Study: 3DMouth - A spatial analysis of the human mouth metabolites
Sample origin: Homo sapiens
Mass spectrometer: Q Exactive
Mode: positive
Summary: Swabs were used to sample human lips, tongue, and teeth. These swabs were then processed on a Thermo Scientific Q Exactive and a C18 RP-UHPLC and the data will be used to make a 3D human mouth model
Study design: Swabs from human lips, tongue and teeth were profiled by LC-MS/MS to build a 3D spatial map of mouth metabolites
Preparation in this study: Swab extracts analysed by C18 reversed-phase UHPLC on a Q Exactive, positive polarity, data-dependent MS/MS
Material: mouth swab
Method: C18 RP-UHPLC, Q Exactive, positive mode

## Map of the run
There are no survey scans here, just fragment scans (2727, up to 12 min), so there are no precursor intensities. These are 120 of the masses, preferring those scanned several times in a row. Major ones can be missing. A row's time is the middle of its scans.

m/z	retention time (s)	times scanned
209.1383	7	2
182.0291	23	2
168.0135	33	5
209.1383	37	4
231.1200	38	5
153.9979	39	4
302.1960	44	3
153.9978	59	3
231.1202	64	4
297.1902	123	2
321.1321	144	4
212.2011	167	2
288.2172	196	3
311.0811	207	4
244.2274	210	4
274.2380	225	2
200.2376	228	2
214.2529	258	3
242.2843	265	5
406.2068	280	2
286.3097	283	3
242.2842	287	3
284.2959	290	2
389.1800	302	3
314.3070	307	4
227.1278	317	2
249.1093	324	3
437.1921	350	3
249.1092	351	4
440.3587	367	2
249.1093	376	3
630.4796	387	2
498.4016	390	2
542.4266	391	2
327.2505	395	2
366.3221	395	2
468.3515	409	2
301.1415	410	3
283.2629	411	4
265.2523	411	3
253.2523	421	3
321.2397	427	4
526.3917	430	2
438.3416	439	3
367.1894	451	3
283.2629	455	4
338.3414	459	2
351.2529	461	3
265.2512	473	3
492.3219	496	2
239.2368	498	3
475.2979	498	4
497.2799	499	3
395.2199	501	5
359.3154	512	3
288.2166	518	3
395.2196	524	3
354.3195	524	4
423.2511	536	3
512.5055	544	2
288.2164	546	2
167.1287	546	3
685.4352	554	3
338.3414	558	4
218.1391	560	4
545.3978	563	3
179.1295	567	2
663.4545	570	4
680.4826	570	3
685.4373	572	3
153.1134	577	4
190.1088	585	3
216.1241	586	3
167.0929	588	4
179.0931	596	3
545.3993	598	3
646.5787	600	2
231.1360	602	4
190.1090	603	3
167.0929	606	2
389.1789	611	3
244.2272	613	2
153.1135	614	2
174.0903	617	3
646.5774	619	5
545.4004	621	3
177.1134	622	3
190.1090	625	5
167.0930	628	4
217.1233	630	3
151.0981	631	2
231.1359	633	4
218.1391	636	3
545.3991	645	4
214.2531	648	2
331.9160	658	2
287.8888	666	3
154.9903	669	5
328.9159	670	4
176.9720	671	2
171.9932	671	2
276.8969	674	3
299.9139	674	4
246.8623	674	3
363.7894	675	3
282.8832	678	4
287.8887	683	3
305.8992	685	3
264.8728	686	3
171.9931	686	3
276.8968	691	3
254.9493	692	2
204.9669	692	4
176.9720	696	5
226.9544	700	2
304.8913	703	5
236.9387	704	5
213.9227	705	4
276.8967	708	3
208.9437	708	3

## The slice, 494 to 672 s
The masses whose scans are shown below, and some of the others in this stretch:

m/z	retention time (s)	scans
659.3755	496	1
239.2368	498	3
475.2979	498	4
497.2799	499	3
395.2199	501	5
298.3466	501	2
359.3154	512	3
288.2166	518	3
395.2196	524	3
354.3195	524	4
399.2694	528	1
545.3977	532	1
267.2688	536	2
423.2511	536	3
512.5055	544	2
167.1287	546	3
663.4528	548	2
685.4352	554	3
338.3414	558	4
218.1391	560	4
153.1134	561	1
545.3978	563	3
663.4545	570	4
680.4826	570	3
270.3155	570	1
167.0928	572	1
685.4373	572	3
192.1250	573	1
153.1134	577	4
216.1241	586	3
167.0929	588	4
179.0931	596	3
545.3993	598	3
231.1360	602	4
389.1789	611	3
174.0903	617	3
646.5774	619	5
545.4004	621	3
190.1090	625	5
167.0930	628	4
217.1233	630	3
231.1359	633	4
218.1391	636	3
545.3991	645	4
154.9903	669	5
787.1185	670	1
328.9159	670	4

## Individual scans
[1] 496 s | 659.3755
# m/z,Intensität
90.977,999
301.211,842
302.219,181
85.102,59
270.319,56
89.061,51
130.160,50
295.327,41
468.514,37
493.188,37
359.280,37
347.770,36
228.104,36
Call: Small ions: 130.160 C8H20N+, 89.061 C4H9O2+, 85.102 C6H13+.

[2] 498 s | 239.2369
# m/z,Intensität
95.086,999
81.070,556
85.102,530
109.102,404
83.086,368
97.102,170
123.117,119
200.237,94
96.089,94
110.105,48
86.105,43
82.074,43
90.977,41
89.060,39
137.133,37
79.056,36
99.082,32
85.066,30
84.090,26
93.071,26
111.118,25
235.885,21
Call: The ion is C16H31O+. (p = 1.00). Likely class: Fatty Acyls.
Fragment ions: 81.070 C6H9+ (loss of C10H22O) | 83.086 C6H11+ (loss of C10H20O) | 85.102 C6H13+ (loss of C10H18O) | 95.086 C7H11+ (loss of C9H20O) | 97.102 C7H13+ (loss of C9H18O) | 109.102 C8H13+ (loss of C8H18O) | 123.117 C9H15+ (loss of C7H16O)

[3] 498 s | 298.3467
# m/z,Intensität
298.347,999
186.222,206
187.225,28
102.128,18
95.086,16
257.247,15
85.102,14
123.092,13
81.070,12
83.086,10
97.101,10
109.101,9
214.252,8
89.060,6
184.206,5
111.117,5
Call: The ion is C20H44N+. (p = 0.97). Likely class: Organonitrogen compounds.
Fragment ions: 83.086 C6H11+ | 85.102 C6H13+ | 97.101 C7H13+ | 102.128 C6H16N+ (loss of C14H28) | 186.222 C12H28N+ (loss of C8H16) | 298.347 C20H44N+ (precursor)

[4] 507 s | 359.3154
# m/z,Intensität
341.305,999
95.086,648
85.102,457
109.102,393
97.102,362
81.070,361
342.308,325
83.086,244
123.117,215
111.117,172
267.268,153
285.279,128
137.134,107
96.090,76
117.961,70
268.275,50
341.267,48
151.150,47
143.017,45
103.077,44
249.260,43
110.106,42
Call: C21H42O4, [M+H]+: MG 18:0 or an isomer (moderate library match). Belongs to monoacylglycerol.
Fragment ions: 81.070 C6H9+ | 83.086 C6H11+ | 85.102 C6H13+ | 95.086 C7H11+ | 97.102 C7H13+ | 103.077 C5H11O2+ | 109.102 C8H13+ | 111.117 C8H15+ | 123.117 C9H15+ | 137.134 C10H17+ | 151.150 C11H19+ | 249.260 C18H33+ | 267.268 C18H35O+ (loss of C3H8O3) | 285.279 C18H37O2+ (loss of C3H6O2) | 341.305 C21H41O3+ (loss of H2O)

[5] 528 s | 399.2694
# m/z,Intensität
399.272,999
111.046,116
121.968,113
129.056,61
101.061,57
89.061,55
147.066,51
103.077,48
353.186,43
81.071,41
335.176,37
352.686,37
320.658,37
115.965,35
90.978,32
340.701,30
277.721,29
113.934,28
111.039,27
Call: Small ions: 89.061 C4H9O2+, 81.071 C6H9+.

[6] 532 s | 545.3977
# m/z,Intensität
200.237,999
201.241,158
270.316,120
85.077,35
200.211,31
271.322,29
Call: Candidate ion formulas, none certain: C32H53N2O5+ 0.12.

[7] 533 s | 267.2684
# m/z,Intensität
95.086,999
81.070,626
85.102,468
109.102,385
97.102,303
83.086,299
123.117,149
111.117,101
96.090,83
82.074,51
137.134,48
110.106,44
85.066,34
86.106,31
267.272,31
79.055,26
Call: The ion is C18H35O+. (p = 1.00).
Structure candidates for C18H36O2 [M+H-H2O]+, most likely first: stearic acid, CCCCCCCCCCCCCCCCCC(=O)O 10% | other 90%
Fragment ions: 81.070 C6H9+ (loss of C12H26O) | 83.086 C6H11+ (loss of C12H24O) | 85.102 C6H13+ (loss of C12H22O) | 95.086 C7H11+ (loss of C11H24O) | 97.102 C7H13+ (loss of C11H22O) | 109.102 C8H13+ (loss of C10H22O) | 111.117 C8H15+ (loss of C10H20O) | 123.117 C9H15+ (loss of C9H20O) | 137.134 C10H17+ (loss of C8H18O) | 267.272 C18H35O+ (precursor)

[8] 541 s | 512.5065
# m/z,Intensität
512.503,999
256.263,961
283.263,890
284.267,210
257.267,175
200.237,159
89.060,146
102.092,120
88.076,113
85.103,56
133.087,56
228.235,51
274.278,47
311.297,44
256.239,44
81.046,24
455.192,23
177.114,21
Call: The ion is C32H66NO3+. (p = 0.99).
Fragment ions: 85.103 C6H13+ | 88.076 C4H10NO+ | 102.092 C5H12NO+ | 200.237 C13H30N+ | 228.235 C14H30NO+ | 256.263 C16H34NO+ | 274.278 C16H36NO2+ | 283.263 C18H35O2+ | 311.297 C20H39O2+ | 512.503 C32H66NO3+ (precursor)

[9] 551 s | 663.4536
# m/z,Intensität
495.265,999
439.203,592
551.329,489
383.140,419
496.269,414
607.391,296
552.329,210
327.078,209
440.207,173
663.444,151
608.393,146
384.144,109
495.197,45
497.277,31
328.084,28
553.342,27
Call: [M+H]+ of Tris(2,4-di-tert-butylphenyl)phosphate (C42H63O4P); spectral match. CC(C)(C)c1ccc(OP(=O)(Oc2ccc(C(C)(C)C)cc2C(C)(C)C)Oc2ccc(C(C)(C)C)cc2C(C)(C)C)c(C(C)(C)C)c1 Isomers are not excluded.
Fragment ions: 327.078 C18H16O4P+ | 383.140 C22H24O4P+ | 439.203 C26H32O4P+ | 495.265 C30H40O4P+ (loss of C12H24) | 551.329 C34H48O4P+ (loss of C8H16) | 607.391 C38H56O4P+ (loss of C4H8)

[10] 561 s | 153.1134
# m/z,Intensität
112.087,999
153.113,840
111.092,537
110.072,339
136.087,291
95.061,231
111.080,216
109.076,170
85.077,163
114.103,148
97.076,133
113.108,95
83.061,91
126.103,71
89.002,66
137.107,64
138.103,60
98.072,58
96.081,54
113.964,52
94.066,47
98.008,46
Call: The ion is C7H13N4+. (p = 1.00).
Fragment ions: 83.061 C4H7N2+ (loss of C3H6N2) | 85.077 C4H9N2+ (loss of C3H4N2) | 94.066 C6H8N+ (loss of CH5N3) | 95.061 C5H7N2+ (loss of C2H6N2) | 96.081 C6H10N+ (loss of CH3N3) | 97.076 C5H9N2+ (loss of C2H4N2) | 98.072 C4H8N3+ (loss of C3H5N) | 109.076 C6H9N2+ (loss of CH4N2) | 110.072 C5H8N3+ (loss of C2H5N) | 111.092 C6H11N2+ (loss of CH2N2) | 112.087 C5H10N3+ (loss of C2H3N) | 113.108 C6H13N2+ (loss of CN2) | 114.103 C5H12N3+ (loss of C2HN) | 126.103 C6H12N3+ (loss of HCN) | 136.087 C7H10N3+ (loss of NH3) | 153.113 C7H13N4+ (precursor)

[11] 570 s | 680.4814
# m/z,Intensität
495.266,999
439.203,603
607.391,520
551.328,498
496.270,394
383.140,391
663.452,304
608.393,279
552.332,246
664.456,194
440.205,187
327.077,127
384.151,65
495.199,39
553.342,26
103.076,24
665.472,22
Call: The ion is C42H67NO4P+. (p = 0.94). Likely class: Organic phosphoric acids and derivatives.
Fragment ions: 327.077 C18H16O4P+ | 383.140 C22H24O4P+ | 439.203 C26H32O4P+ | 495.266 C30H40O4P+ (loss of C12H27N) | 551.328 C34H48O4P+ (loss of C8H19N) | 607.391 C38H56O4P+ (loss of C4H11N) | 608.393 C37H55NO4P+ (loss of C5H12) | 663.452 C42H64O4P+ (loss of NH3) | 664.456 C41H63NO4P+ (loss of CH4)

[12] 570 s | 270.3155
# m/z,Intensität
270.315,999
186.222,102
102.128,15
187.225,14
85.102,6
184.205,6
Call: The ion is C18H40N+. (p = 1.00). Likely class: Organonitrogen compounds.
Fragment ions: 85.102 C6H13+ (loss of C12H27N) | 102.128 C6H16N+ (loss of C12H24) | 184.205 C12H26N+ (loss of C6H14) | 186.222 C12H28N+ (loss of C6H12) | 270.315 C18H40N+ (precursor)

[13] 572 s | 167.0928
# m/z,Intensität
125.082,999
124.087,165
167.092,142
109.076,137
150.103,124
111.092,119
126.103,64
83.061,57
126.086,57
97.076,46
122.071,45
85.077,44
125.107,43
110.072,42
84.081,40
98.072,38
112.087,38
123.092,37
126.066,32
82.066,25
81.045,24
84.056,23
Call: Likely formula C7H10N4O ([M+H]+, ion C7H11N4O+). (p = 0.93). Likely class: Organonitrogen compounds.
Structure candidates for C7H10N4O [M+H]+, most likely first: CC(=O)Nc1nc(C)nc(C)n1 (in silico) 6% | CC(=O)Nc1nnc(C)c(C)n1 (in silico) 5% | N-[6-(methylamino)pyrimidin-4-yl]acetamide, CNc1cc(NC(C)=O)ncn1 4% | other 85%
Fragment ions: 83.061 C4H7N2+ (loss of C3H4N2O) | 84.081 C5H10N+ (loss of C2HN3O) | 85.077 C4H9N2+ (loss of C3H2N2O) | 97.076 C5H9N2+ (loss of C2H2N2O) | 109.076 C6H9N2+ (loss of CH2N2O) | 110.072 C5H8N3+ (loss of C2H3NO) | 111.092 C6H11N2+ (loss of CN2O) | 122.071 C6H8N3+ (loss of CH3NO) | 124.087 C6H10N3+ (loss of HNCO) | 125.082 C5H9N4+ (loss of C2H2O) | 167.092 C7H11N4O+ (precursor)

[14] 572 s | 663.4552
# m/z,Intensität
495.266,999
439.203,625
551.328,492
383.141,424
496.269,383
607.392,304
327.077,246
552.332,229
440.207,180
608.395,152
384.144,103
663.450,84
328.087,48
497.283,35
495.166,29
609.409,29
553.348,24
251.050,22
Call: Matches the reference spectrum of Tris(2,4-di-tert-butylphenyl)phosphate. Formula C42H63O4P, ion [M+H]+, structure CC(C)(C)c1ccc(OP(=O)(Oc2ccc(C(C)(C)C)cc2C(C)(C)C)Oc2ccc(C(C)(C)C)cc2C(C)(C)C)c(C(C)(C)C)c1.
Fragment ions: 327.077 C18H16O4P+ | 383.141 C22H24O4P+ | 439.203 C26H32O4P+ | 495.266 C30H40O4P+ (loss of C12H24) | 551.328 C34H48O4P+ (loss of C8H16) | 607.392 C38H56O4P+ (loss of C4H8) | 663.450 C42H64O4P+ (precursor)

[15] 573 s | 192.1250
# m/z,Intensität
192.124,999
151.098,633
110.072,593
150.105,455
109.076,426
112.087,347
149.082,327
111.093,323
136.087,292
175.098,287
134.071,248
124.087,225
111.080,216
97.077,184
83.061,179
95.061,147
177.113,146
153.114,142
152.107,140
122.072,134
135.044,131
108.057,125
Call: The ion is C9H14N5+. (p = 0.96).
Fragment ions: 83.061 C4H7N2+ (loss of C5H7N3) | 95.061 C5H7N2+ (loss of C4H7N3) | 97.077 C5H9N2+ (loss of C4H5N3) | 108.057 C5H6N3+ (loss of C4H8N2) | 109.076 C6H9N2+ (loss of C3H5N3) | 110.072 C5H8N3+ (loss of C4H6N2) | 111.093 C6H11N2+ (loss of C3H3N3) | 112.087 C5H10N3+ (loss of C4H4N2) | 122.072 C6H8N3+ (loss of C3H6N2) | 124.087 C6H10N3+ (loss of C3H4N2) | 134.071 C7H8N3+ (loss of C2H6N2) | 136.087 C7H10N3+ (loss of C2H4N2) | 149.082 C7H9N4+ (loss of C2H5N) | 150.105 C8H12N3+ (loss of CH2N2) | 151.098 C7H11N4+ (loss of C2H3N) | 153.114 C7H13N4+ (loss of C2HN) | 175.098 C9H11N4+ (loss of NH3) | 192.124 C9H14N5+ (precursor)

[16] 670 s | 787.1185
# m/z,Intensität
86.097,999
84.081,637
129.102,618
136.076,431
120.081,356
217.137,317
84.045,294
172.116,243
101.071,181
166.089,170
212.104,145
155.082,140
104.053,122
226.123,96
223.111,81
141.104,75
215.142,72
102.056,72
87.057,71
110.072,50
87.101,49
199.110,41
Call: Small ions: 102.056 C4H8NO2+, 101.071 C4H9N2O+, 87.057 C3H7N2O+, 86.097 C5H12N+, 84.081 C5H10N+, 84.045 C4H6NO+.

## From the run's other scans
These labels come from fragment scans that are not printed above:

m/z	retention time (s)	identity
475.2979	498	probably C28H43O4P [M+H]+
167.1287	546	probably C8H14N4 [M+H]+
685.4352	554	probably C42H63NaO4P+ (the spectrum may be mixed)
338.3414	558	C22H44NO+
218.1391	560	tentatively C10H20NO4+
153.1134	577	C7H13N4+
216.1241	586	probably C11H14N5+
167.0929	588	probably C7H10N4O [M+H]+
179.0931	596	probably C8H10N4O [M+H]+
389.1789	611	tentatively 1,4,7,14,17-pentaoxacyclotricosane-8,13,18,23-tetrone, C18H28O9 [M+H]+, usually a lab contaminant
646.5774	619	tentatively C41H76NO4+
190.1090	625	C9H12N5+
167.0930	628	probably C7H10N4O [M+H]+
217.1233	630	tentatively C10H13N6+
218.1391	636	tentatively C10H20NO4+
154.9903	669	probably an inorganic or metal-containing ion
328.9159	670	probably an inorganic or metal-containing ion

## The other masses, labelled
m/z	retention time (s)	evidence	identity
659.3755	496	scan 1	unknown
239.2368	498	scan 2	C16H31O+
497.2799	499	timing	probably [M+Na]+ of the molecule that gives 475.2979 (C28H43O4P)
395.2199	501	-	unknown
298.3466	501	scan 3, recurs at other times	C20H44N+ (perhaps background, or a peak's tail)
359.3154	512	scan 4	tentatively MG 18:0 or an isomer, C21H42O4 [M+H]+
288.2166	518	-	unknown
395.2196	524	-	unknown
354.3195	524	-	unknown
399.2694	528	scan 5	unknown
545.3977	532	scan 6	unknown
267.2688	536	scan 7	C18H35O+
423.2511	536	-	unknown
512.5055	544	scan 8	C32H66NO3+
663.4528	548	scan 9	putatively Tris(2,4-di-tert-butylphenyl)phosphate, C42H63O4P [M+H]+, usually a lab contaminant
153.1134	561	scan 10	C7H13N4+
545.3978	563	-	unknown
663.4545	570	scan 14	putatively Tris(2,4-di-tert-butylphenyl)phosphate, C42H63O4P [M+H]+, usually a lab contaminant
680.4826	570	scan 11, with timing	probably [M+NH4]+ of the molecule that gives 663.4545 (putatively Tris(2,4-di-tert-butylphenyl)phosphate), usually a lab contaminant
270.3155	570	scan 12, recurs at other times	C18H40N+ (perhaps background, or a peak's tail)
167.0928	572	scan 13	probably C7H10N4O [M+H]+
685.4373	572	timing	probably [M+Na]+ of the molecule that gives 663.4545 (putatively Tris(2,4-di-tert-butylphenyl)phosphate), usually a lab contaminant
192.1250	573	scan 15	C9H14N5+
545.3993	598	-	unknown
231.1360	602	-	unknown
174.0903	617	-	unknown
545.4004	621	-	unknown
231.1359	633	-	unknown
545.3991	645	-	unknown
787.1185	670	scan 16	unknown

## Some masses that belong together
- At 498 s, 2 masses probably come from one molecule, C28H43O4P: 475.2979 [M+H]+ and 497.2799 [M+Na]+.
- At 570 s, 3 masses probably come from one molecule, putatively Tris(2,4-di-tert-butylphenyl)phosphate (C42H63O4P), usually a lab contaminant: 663.4545 [M+H]+, 685.4373 [M+Na]+ and 680.4826 [M+NH4]+.